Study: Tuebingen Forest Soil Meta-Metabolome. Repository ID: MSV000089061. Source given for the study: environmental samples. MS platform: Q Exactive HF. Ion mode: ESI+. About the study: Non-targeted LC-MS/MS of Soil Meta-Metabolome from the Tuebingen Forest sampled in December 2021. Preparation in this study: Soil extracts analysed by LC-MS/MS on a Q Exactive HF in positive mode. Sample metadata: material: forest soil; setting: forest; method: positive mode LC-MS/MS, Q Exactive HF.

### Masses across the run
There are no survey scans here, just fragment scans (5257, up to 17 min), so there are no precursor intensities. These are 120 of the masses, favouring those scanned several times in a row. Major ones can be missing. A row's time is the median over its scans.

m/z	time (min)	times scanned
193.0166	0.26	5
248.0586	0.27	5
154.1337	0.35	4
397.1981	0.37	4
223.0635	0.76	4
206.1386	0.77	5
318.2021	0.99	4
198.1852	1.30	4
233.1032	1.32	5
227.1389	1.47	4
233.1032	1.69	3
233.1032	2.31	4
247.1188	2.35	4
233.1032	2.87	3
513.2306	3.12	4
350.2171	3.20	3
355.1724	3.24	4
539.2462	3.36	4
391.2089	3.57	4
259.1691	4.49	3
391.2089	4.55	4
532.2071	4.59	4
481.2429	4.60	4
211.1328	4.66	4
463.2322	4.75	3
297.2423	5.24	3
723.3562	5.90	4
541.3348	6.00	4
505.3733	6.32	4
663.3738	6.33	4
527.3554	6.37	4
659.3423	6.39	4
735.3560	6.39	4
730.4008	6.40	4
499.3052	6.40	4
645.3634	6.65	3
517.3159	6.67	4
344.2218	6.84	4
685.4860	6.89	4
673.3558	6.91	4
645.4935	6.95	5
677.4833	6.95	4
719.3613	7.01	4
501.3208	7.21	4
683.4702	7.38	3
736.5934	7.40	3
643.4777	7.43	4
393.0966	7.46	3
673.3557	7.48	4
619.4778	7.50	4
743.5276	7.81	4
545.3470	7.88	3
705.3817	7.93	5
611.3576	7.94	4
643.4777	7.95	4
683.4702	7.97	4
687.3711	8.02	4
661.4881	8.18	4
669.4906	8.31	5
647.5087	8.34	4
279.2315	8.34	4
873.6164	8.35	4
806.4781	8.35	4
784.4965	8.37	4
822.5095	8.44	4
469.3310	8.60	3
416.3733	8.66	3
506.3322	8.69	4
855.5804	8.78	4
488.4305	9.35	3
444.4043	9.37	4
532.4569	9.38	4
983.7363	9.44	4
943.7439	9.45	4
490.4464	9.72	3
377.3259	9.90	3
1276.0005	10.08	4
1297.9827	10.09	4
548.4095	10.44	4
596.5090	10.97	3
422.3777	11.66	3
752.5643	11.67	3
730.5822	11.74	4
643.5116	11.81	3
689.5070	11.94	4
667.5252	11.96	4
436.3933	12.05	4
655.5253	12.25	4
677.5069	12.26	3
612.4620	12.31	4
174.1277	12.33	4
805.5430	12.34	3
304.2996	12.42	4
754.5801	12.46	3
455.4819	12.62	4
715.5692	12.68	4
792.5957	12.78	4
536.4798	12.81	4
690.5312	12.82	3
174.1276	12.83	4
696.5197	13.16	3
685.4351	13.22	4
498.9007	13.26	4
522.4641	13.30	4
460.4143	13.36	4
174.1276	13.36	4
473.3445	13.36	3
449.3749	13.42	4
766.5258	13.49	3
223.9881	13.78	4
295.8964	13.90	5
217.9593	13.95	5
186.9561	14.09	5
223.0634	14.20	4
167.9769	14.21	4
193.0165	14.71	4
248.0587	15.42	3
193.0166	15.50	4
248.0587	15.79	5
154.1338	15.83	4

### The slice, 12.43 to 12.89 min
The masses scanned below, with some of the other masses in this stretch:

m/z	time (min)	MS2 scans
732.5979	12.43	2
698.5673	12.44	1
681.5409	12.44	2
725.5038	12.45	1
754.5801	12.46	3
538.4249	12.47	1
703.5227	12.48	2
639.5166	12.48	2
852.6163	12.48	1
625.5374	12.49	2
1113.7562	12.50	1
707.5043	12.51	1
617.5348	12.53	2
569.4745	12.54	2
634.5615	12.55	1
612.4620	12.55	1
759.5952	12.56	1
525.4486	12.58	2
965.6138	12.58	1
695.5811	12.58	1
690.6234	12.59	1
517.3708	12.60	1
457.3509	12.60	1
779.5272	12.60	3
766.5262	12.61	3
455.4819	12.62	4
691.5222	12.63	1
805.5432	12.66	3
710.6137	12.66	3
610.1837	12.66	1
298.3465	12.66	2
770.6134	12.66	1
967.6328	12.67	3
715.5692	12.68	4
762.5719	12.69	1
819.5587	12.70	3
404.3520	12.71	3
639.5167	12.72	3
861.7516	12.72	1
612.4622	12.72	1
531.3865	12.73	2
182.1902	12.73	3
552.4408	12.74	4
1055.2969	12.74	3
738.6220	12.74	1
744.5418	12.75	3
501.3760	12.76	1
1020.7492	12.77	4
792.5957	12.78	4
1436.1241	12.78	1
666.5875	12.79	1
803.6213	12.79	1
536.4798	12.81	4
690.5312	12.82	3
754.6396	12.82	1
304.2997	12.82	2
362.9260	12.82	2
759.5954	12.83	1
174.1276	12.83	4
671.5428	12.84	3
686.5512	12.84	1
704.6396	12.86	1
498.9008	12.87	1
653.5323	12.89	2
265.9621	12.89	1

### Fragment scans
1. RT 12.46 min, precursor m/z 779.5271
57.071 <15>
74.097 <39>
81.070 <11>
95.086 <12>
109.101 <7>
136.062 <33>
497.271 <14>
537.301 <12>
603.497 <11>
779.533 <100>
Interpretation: Mass differences fit C6H8O6 to 603.497. Low-mass fragments fit 136.062 C5H6N5+, 109.101 C8H13+, 95.086 C7H11+, 81.070 C6H9+, 74.097 C4H12N+. Often a marker: 136.062 (protonated adenine); isomers are possible. No formula scored well. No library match.

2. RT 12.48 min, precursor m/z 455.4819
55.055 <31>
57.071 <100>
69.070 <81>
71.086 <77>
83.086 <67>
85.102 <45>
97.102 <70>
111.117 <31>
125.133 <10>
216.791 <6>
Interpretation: [M+H]+ of C30H62O2; a weak lead is triacontane-1,13-diol, CCCCCCCCCCCCCCCCCC(O)CCCCCCCCCCCCO or something close to it. Estimated probability 0.50.
Fragment ions: 125.133 = C9H17+; 111.117 = C8H15+; 97.102 = C7H13+; 85.102 = C6H13+; 83.086 = C6H11+; 71.086 = C5H11+; 69.070 = C5H9+; 57.071 = C4H9+; 55.055 = C4H7+
Candidates for C30H62O2 [M+H]+, with the chance of each: triacontane-1,13-diol, CCCCCCCCCCCCCCCCCC(O)CCCCCCCCCCCCO, p=8%; triacontane-1,15-diol, CCCCCCCCCCCCCCCC(O)CCCCCCCCCCCCCCO, p=4%; triacontane-1,16-diol, CCCCCCCCCCCCCCC(O)CCCCCCCCCCCCCCCO, p=4%; something else, p=84%

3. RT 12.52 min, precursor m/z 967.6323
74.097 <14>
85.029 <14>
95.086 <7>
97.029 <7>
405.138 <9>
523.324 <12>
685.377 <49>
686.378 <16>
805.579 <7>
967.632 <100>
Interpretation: Mass differences fit C6H10O5 to 805.579. Low-mass fragments fit 97.029 C5H5O2+, 95.086 C7H11+, 85.029 C4H5O2+. No formula scored well. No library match.

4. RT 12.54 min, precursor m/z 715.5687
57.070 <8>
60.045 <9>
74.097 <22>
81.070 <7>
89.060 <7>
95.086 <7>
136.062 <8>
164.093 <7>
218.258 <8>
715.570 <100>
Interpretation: Low-mass fragments fit 164.093 C7H10N5+, 136.062 C5H6N5+, 95.086 C7H11+, 89.060 C4H9O2+. Often a marker: 136.062 (protonated adenine), 89.060 (polyethylene glycol unit); isomers are possible. No formula scored well. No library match.

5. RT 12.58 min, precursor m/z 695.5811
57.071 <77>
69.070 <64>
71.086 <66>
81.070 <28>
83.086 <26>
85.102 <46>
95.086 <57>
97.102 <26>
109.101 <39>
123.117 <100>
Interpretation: Tentative composition C42H79O7+.
Fragment ions: 109.101 = C8H13+; 97.102 = C7H13+; 95.086 = C7H11+; 85.102 = C6H13+; 83.086 = C6H11+; 81.070 = C6H9+; 71.086 = C5H11+; 69.070 = C5H9+; 57.071 = C4H9+

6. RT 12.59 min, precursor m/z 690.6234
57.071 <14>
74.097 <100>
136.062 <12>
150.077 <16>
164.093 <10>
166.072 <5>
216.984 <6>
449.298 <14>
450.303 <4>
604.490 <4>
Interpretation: Low-mass fragments fit 166.072 C6H8N5O+, 164.093 C7H10N5+, 150.077 C6H8N5+, 136.062 C5H6N5+. No formula scored well. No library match.

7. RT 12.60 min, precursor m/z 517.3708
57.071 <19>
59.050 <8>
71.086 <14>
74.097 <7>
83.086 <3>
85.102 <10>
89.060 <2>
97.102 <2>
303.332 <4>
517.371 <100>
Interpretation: [M+Na]+ of C26H54O8; a weak lead is Dodecylheptaglycol, CCCCCCCCCCCCOCCOCCOCCOCCOCCOCCOCCO or something close to it. Estimated probability 0.53. Likely class: Organooxygen compounds. Another ion of the same compound would help confirm this.
Fragment ions: 517.371 = C26H54NaO8+ precursor; 97.102 = C7H13+; 89.060 = C4H9O2+; 85.102 = C6H13+; 83.086 = C6H11+; 71.086 = C5H11+; 59.050 = C3H7O+; 57.071 = C4H9+

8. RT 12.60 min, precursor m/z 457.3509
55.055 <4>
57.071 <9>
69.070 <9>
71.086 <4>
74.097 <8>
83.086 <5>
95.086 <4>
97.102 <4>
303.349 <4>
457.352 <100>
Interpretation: Low-mass fragments fit 97.102 C7H13+, 95.086 C7H11+. No formula scored well. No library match.

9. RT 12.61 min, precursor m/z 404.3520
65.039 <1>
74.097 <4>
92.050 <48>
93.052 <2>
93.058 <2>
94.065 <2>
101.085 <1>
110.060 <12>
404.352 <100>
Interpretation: Ion formula C26H46NO2+; adduct and structure open. Estimated probability 1.00.
Fragment ions: 404.352 = C26H46NO2+ precursor; 110.060 = C6H8NO+; 94.065 = C6H8N+; 92.050 = C6H6N+; 74.097 = C4H12N+

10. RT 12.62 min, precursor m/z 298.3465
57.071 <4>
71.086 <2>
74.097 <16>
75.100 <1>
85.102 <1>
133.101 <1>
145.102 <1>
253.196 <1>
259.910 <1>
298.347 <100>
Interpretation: Ion formula C20H44N+; adduct and structure open. Estimated probability 1.00.
Fragment ions: 298.347 = C20H44N+ precursor; 85.102 = C6H13+; 74.097 = C4H12N+; 71.086 = C5H11+; 57.071 = C4H9+

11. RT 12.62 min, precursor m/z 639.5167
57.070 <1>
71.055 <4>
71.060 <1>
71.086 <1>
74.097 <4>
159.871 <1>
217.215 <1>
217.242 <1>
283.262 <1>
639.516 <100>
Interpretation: Low-mass fragments fit 71.086 C5H11+, 71.060 C3H7N2+. No formula scored well. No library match.

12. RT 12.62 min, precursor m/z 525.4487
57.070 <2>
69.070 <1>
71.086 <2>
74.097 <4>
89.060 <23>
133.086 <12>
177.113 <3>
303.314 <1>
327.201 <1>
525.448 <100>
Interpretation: Low-mass fragments fit 89.060 C4H9O2+, 71.086 C5H11+. Often a marker: 89.060 (polyethylene glycol unit); isomers are possible. No formula scored well. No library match.

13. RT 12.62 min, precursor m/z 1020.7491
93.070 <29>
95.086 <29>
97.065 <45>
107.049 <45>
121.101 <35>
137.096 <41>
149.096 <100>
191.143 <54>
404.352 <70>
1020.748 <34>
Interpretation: Low-mass fragments fit 149.096 C10H13O+, 137.096 C9H13O+, 107.049 C7H7O+, 97.065 C6H9O+, 95.086 C7H11+, 93.070 C7H9+. No formula scored well. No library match.

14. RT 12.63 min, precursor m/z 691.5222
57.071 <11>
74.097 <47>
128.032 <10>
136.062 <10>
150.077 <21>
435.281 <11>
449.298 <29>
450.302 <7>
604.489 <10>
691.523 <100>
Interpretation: Low-mass fragments fit 150.077 C6H8N5+, 136.062 C5H6N5+. Often a marker: 136.062 (protonated adenine); isomers are possible. No formula scored well. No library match.

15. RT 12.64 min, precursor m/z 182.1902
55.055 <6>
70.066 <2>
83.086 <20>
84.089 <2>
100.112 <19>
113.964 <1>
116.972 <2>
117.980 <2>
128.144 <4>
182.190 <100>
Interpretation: Ion formula C12H24N+; adduct and structure open. Estimated probability 1.00.
Fragment ions: 182.190 = C12H24N+ precursor; 128.144 = C8H18N+; 100.112 = C6H14N+; 83.086 = C6H11+; 70.066 = C4H8N+; 55.055 = C4H7+

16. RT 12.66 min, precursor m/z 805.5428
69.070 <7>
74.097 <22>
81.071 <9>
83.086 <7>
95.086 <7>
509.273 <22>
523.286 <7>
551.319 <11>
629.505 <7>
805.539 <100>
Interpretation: Low-mass fragments fit 95.086 C7H11+, 83.086 C6H11+, 69.070 C5H9+. No formula scored well. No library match.

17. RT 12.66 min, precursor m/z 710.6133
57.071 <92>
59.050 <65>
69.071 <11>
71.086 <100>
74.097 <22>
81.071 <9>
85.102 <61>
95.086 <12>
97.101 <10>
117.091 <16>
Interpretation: Tentative composition C39H84NO9+. Estimated probability 0.59.
Fragment ions: 117.091 = C6H13O2+; 97.101 = C7H13+; 95.086 = C7H11+; 85.102 = C6H13+; 81.071 = C6H9+; 71.086 = C5H11+; 69.071 = C5H9+; 59.050 = C3H7O+; 57.071 = C4H9+

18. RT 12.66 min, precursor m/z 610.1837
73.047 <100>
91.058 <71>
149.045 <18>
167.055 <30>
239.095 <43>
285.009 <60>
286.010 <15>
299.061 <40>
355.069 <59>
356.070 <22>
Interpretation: Likely siloxane background ion. Estimated probability 0.95.

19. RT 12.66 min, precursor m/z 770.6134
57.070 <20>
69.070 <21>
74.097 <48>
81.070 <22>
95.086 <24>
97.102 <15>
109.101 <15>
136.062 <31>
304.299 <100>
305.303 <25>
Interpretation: Tentative composition C44H84NO9+. A better scan would help confirm this. Estimated probability 0.81.
Fragment ions: 304.299 = C21H38N+; 109.101 = C8H13+; 97.102 = C7H13+; 95.086 = C7H11+; 81.070 = C6H9+; 69.070 = C5H9+; 57.070 = C4H9+

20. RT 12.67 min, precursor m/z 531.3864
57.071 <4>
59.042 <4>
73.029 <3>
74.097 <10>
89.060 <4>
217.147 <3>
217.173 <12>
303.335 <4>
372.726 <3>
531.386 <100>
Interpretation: Ion formula C27H56NaO8+; adduct and structure open. Another ion of the same compound would help confirm this.

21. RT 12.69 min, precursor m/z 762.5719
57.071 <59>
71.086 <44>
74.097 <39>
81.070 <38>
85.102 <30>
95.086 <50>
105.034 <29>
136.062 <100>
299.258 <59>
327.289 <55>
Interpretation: Low-mass fragments fit 136.062 C5H6N5+, 95.086 C7H11+, 85.102 C6H13+, 81.070 C6H9+. Often a marker: 136.062 (protonated adenine); isomers are possible. No formula scored well. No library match.

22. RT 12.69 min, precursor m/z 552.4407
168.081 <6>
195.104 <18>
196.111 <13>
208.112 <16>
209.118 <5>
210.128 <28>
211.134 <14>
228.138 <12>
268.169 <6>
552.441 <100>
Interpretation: No formula scored well. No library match.

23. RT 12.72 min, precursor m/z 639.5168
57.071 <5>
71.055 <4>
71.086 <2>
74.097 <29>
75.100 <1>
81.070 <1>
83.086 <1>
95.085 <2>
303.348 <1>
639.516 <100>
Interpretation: Low-mass fragments fit 95.085 C7H11+, 81.070 C6H9+, 71.086 C5H11+. No formula scored well. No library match.

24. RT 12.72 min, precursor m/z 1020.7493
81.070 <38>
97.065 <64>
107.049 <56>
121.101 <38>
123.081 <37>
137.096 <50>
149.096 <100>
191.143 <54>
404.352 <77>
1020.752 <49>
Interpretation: Low-mass fragments fit 149.096 C10H13O+, 137.096 C9H13O+, 123.081 C8H11O+, 107.049 C7H7O+, 97.065 C6H9O+, 81.070 C6H9+. No formula scored well. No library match.

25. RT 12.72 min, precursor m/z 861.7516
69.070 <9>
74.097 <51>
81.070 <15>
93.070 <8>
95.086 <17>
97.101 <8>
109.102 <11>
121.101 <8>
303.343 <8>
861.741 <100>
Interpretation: Low-mass fragments fit 109.102 C8H13+, 97.101 C7H13+, 95.086 C7H11+, 93.070 C7H9+, 69.070 C5H9+. No formula scored well. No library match.

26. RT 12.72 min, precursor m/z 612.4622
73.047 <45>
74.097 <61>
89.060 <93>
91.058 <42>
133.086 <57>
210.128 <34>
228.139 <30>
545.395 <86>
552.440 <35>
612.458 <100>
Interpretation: Low-mass fragments fit 89.060 C4H9O2+. Often a marker: 89.060 (polyethylene glycol unit); isomers are possible. No formula scored well. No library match.

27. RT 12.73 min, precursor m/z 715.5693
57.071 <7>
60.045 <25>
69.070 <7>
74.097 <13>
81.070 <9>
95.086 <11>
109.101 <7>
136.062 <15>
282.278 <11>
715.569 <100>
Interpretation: Low-mass fragments fit 136.062 C5H6N5+, 109.101 C8H13+, 95.086 C7H11+, 81.070 C6H9+, 74.097 C4H12N+. Often a marker: 136.062 (protonated adenine); isomers are possible. No formula scored well. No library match.

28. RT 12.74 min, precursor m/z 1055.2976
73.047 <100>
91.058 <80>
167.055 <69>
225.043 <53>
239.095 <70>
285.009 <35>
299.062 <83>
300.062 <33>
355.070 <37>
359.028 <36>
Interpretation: Likely siloxane background ion. Estimated probability 0.95.

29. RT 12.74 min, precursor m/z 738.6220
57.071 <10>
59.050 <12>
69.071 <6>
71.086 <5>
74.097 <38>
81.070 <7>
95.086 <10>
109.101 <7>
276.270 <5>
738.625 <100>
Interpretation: Tentative composition C42H85NNaO7+. Another ion of the same compound would help confirm this. Estimated probability 0.53.
Fragment ions: 738.625 = C42H85NNaO7+ precursor; 109.101 = C8H13+; 95.086 = C7H11+; 81.070 = C6H9+; 74.097 = C4H12N+; 71.086 = C5H11+; 69.071 = C5H9+; 59.050 = C3H7O+; 57.071 = C4H9+

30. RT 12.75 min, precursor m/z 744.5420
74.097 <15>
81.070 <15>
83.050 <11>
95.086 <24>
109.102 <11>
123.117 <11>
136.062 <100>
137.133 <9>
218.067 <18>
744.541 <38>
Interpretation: Low-mass fragments fit 137.133 C10H17+, 136.062 C5H6N5+, 109.102 C8H13+, 95.086 C7H11+, 83.050 C5H7O+, 74.097 C4H12N+. Often a marker: 136.062 (protonated adenine); isomers are possible. No formula scored well. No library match.

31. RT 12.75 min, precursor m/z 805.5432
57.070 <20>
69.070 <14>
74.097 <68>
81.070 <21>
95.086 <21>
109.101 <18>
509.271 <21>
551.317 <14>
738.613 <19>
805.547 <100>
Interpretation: Low-mass fragments fit 109.101 C8H13+, 95.086 C7H11+, 81.070 C6H9+, 69.070 C5H9+. No formula scored well. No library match.

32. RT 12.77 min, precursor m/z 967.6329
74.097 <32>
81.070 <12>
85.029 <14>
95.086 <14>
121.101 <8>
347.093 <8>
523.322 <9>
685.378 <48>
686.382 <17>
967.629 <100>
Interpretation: Low-mass fragments fit 95.086 C7H11+, 81.070 C6H9+. No formula scored well. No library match.

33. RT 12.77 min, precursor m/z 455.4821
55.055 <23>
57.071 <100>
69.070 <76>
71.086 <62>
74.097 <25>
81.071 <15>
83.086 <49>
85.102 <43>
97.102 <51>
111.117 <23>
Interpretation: Ion C30H63O2+, likely [M+H]+ of C30H62O2; structure open. Estimated probability 0.90.
Fragment ions: 111.117 = C8H15+; 97.102 = C7H13+; 85.102 = C6H13+; 83.086 = C6H11+; 81.071 = C6H9+; 71.086 = C5H11+; 69.070 = C5H9+; 57.071 = C4H9+; 55.055 = C4H7+
Candidates for C30H62O2 [M+H]+, with the chance of each: triacontane-1,13-diol, CCCCCCCCCCCCCCCCCC(O)CCCCCCCCCCCCO, p=8%; triacontane-1,15-diol, CCCCCCCCCCCCCCCC(O)CCCCCCCCCCCCCCO, p=4%; triacontane-1,16-diol, CCCCCCCCCCCCCCC(O)CCCCCCCCCCCCCCCO, p=4%; something else, p=84%

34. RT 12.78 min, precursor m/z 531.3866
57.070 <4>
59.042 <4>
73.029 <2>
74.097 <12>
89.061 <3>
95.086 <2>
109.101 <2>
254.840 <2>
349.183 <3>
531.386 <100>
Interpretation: Ion formula C27H56NaO8+; adduct and structure open. Another ion of the same compound would help confirm this.

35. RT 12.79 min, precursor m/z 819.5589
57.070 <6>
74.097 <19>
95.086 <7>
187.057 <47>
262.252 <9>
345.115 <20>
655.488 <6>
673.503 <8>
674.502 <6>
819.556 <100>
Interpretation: Mass differences fit C6H10O4 to 673.503. Low-mass fragments fit 95.086 C7H11+, 74.097 C4H12N+. No formula scored well. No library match.

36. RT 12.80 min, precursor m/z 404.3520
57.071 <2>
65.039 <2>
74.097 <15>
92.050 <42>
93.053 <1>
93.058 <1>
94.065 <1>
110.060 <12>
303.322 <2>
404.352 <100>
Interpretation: [M+H]+ of C26H45NO2; a weak lead is pyridin-3-ylmethyl icosanoate, CCCCCCCCCCCCCCCCCCCC(=O)OCc1cccnc1 or something close to it. Estimated probability 0.51. Likely class: Pyridines and derivatives.
Fragment ions: 404.352 = C26H46NO2+ precursor; 110.060 = C6H8NO+; 92.050 = C6H6N+; 74.097 = C4H12N+; 65.039 = C5H5+; 57.071 = C4H9+
Candidates for C26H45NO2 [M+H]+, with the chance of each: pyridin-3-ylmethyl icosanoate, CCCCCCCCCCCCCCCCCCCC(=O)OCc1cccnc1, p=28%; something else, p=72%

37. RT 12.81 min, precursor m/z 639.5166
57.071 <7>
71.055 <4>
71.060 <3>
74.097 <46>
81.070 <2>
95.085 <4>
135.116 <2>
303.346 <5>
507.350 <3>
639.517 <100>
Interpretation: Low-mass fragments fit 95.085 C7H11+, 81.070 C6H9+, 74.097 C4H12N+. No formula scored well. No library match.

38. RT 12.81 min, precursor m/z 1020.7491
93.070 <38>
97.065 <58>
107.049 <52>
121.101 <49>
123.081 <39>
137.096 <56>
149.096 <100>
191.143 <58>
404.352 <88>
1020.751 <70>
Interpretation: Low-mass fragments fit 149.096 C10H13O+, 137.096 C9H13O+, 123.081 C8H11O+, 107.049 C7H7O+, 97.065 C6H9O+, 93.070 C7H9+. No formula scored well. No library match.

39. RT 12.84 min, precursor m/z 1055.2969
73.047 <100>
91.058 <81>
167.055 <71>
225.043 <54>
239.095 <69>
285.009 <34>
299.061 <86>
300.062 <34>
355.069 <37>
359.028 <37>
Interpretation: Likely siloxane background ion. Estimated probability 0.95.

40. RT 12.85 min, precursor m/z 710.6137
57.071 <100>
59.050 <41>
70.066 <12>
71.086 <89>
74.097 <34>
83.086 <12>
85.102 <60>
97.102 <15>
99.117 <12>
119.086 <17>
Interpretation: Tentative composition C39H84NO9+. Estimated probability 0.59.
Fragment ions: 119.086 = C9H11+; 99.117 = C7H15+; 97.102 = C7H13+; 85.102 = C6H13+; 83.086 = C6H11+; 71.086 = C5H11+; 59.050 = C3H7O+; 57.071 = C4H9+

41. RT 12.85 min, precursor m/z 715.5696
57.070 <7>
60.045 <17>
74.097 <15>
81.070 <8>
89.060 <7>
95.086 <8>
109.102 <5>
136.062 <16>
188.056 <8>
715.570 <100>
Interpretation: Low-mass fragments fit 136.062 C5H6N5+, 109.102 C8H13+, 95.086 C7H11+, 89.060 C4H9O2+, 81.070 C6H9+, 74.097 C4H12N+. Often a marker: 136.062 (protonated adenine), 89.060 (polyethylene glycol unit); isomers are possible. No formula scored well. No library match.

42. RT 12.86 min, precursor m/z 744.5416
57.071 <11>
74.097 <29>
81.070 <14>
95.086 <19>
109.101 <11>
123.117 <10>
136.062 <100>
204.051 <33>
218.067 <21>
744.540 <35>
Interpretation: Low-mass fragments fit 136.062 C5H6N5+, 109.101 C8H13+, 95.086 C7H11+, 81.070 C6H9+. Often a marker: 136.062 (protonated adenine); isomers are possible. No formula scored well. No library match.

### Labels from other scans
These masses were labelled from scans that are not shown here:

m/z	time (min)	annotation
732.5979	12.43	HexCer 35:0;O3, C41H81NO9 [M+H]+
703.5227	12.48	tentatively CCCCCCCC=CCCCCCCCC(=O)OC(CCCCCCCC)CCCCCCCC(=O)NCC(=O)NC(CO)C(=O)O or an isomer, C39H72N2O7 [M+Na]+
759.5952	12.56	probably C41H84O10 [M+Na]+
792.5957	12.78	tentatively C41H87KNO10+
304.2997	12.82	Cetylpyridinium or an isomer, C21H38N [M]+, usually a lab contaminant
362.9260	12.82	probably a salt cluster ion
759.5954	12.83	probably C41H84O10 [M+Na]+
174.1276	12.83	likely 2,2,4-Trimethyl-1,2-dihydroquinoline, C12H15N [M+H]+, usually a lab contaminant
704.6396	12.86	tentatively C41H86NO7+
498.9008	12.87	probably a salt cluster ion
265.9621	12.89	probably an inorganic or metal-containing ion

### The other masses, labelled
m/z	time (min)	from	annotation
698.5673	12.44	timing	probably [M+NH4]+ of the molecule that gives 703.5227 (C39H72N2O7)
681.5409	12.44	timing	probably [M+H]+ of the molecule that gives 703.5227 (C39H72N2O7)
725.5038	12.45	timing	probably [M+2Na-H]+ of the molecule that gives 703.5227 (C39H72N2O7)
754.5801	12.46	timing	probably [M+Na]+ of the molecule that gives 732.5979 (HexCer 35:0;O3)
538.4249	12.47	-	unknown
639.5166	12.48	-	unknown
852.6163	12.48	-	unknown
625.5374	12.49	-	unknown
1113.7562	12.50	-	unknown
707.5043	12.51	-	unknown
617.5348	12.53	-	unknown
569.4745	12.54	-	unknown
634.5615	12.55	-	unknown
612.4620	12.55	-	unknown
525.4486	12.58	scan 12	unknown
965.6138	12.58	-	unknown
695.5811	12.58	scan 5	tentatively C42H79O7+
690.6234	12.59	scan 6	unknown
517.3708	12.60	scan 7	tentatively Dodecylheptaglycol or an isomer, C26H54O8 [M+Na]+, usually a lab contaminant
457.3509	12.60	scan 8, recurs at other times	unknown (perhaps background, or a peak's tail)
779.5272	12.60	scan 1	unknown
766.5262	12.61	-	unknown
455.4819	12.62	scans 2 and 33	tentatively triacontane-1,13-diol or an isomer, C30H62O2 [M+H]+
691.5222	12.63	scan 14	unknown
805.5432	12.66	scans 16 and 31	unknown
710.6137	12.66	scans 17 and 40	tentatively C39H84NO9+
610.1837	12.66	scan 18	probably a siloxane background ion
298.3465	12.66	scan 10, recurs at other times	C20H44N+ (perhaps background, or a peak's tail)
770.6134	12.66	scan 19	tentatively C44H84NO9+
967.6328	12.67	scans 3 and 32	unknown
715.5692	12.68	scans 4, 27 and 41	unknown
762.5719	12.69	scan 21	unknown
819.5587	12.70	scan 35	unknown
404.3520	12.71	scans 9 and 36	tentatively pyridin-3-ylmethyl icosanoate or an isomer, C26H45NO2 [M+H]+
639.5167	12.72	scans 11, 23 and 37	unknown
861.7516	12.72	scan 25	unknown
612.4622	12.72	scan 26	unknown
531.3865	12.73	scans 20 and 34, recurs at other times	probably C27H56NaO8+ (perhaps background, or a peak's tail)
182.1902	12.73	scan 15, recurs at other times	C12H24N+ (perhaps background, or a peak's tail)
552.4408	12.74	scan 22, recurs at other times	unknown (perhaps background, or a peak's tail)
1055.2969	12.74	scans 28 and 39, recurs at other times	probably a siloxane background ion (perhaps background, or a peak's tail)
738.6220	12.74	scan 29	tentatively C42H85NNaO7+
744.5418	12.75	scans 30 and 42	unknown
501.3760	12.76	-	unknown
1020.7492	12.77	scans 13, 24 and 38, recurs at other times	unknown (perhaps background, or a peak's tail)
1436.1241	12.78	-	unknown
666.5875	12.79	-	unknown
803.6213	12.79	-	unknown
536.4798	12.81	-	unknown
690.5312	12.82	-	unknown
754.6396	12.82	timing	probably [M+NH4]+ of the molecule that gives 759.5954 (C41H84O10)
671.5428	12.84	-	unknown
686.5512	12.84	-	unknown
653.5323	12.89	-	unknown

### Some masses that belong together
- At 12.43 min, 2 masses probably come from one molecule, HexCer 35:0;O3 (C41H81NO9): 732.5979 [M+H]+ and 754.5801 [M+Na]+.
- At 12.48 min, 4 masses probably come from one molecule, tentatively CCCCCCCC=CCCCCCCCC(=O)OC(CCCCCCCC)CCCCCCCC(=O)NCC(=O)NC(CO)C(=O)O or an isomer (C39H72N2O7): 703.5227 [M+Na]+, 681.5409 [M+H]+, 698.5673 [M+NH4]+ and 725.5038 [M+2Na-H]+.
- At 12.83 min, 2 masses probably come from one molecule, C41H84O10: 759.5954 [M+Na]+ and 754.6396 [M+NH4]+.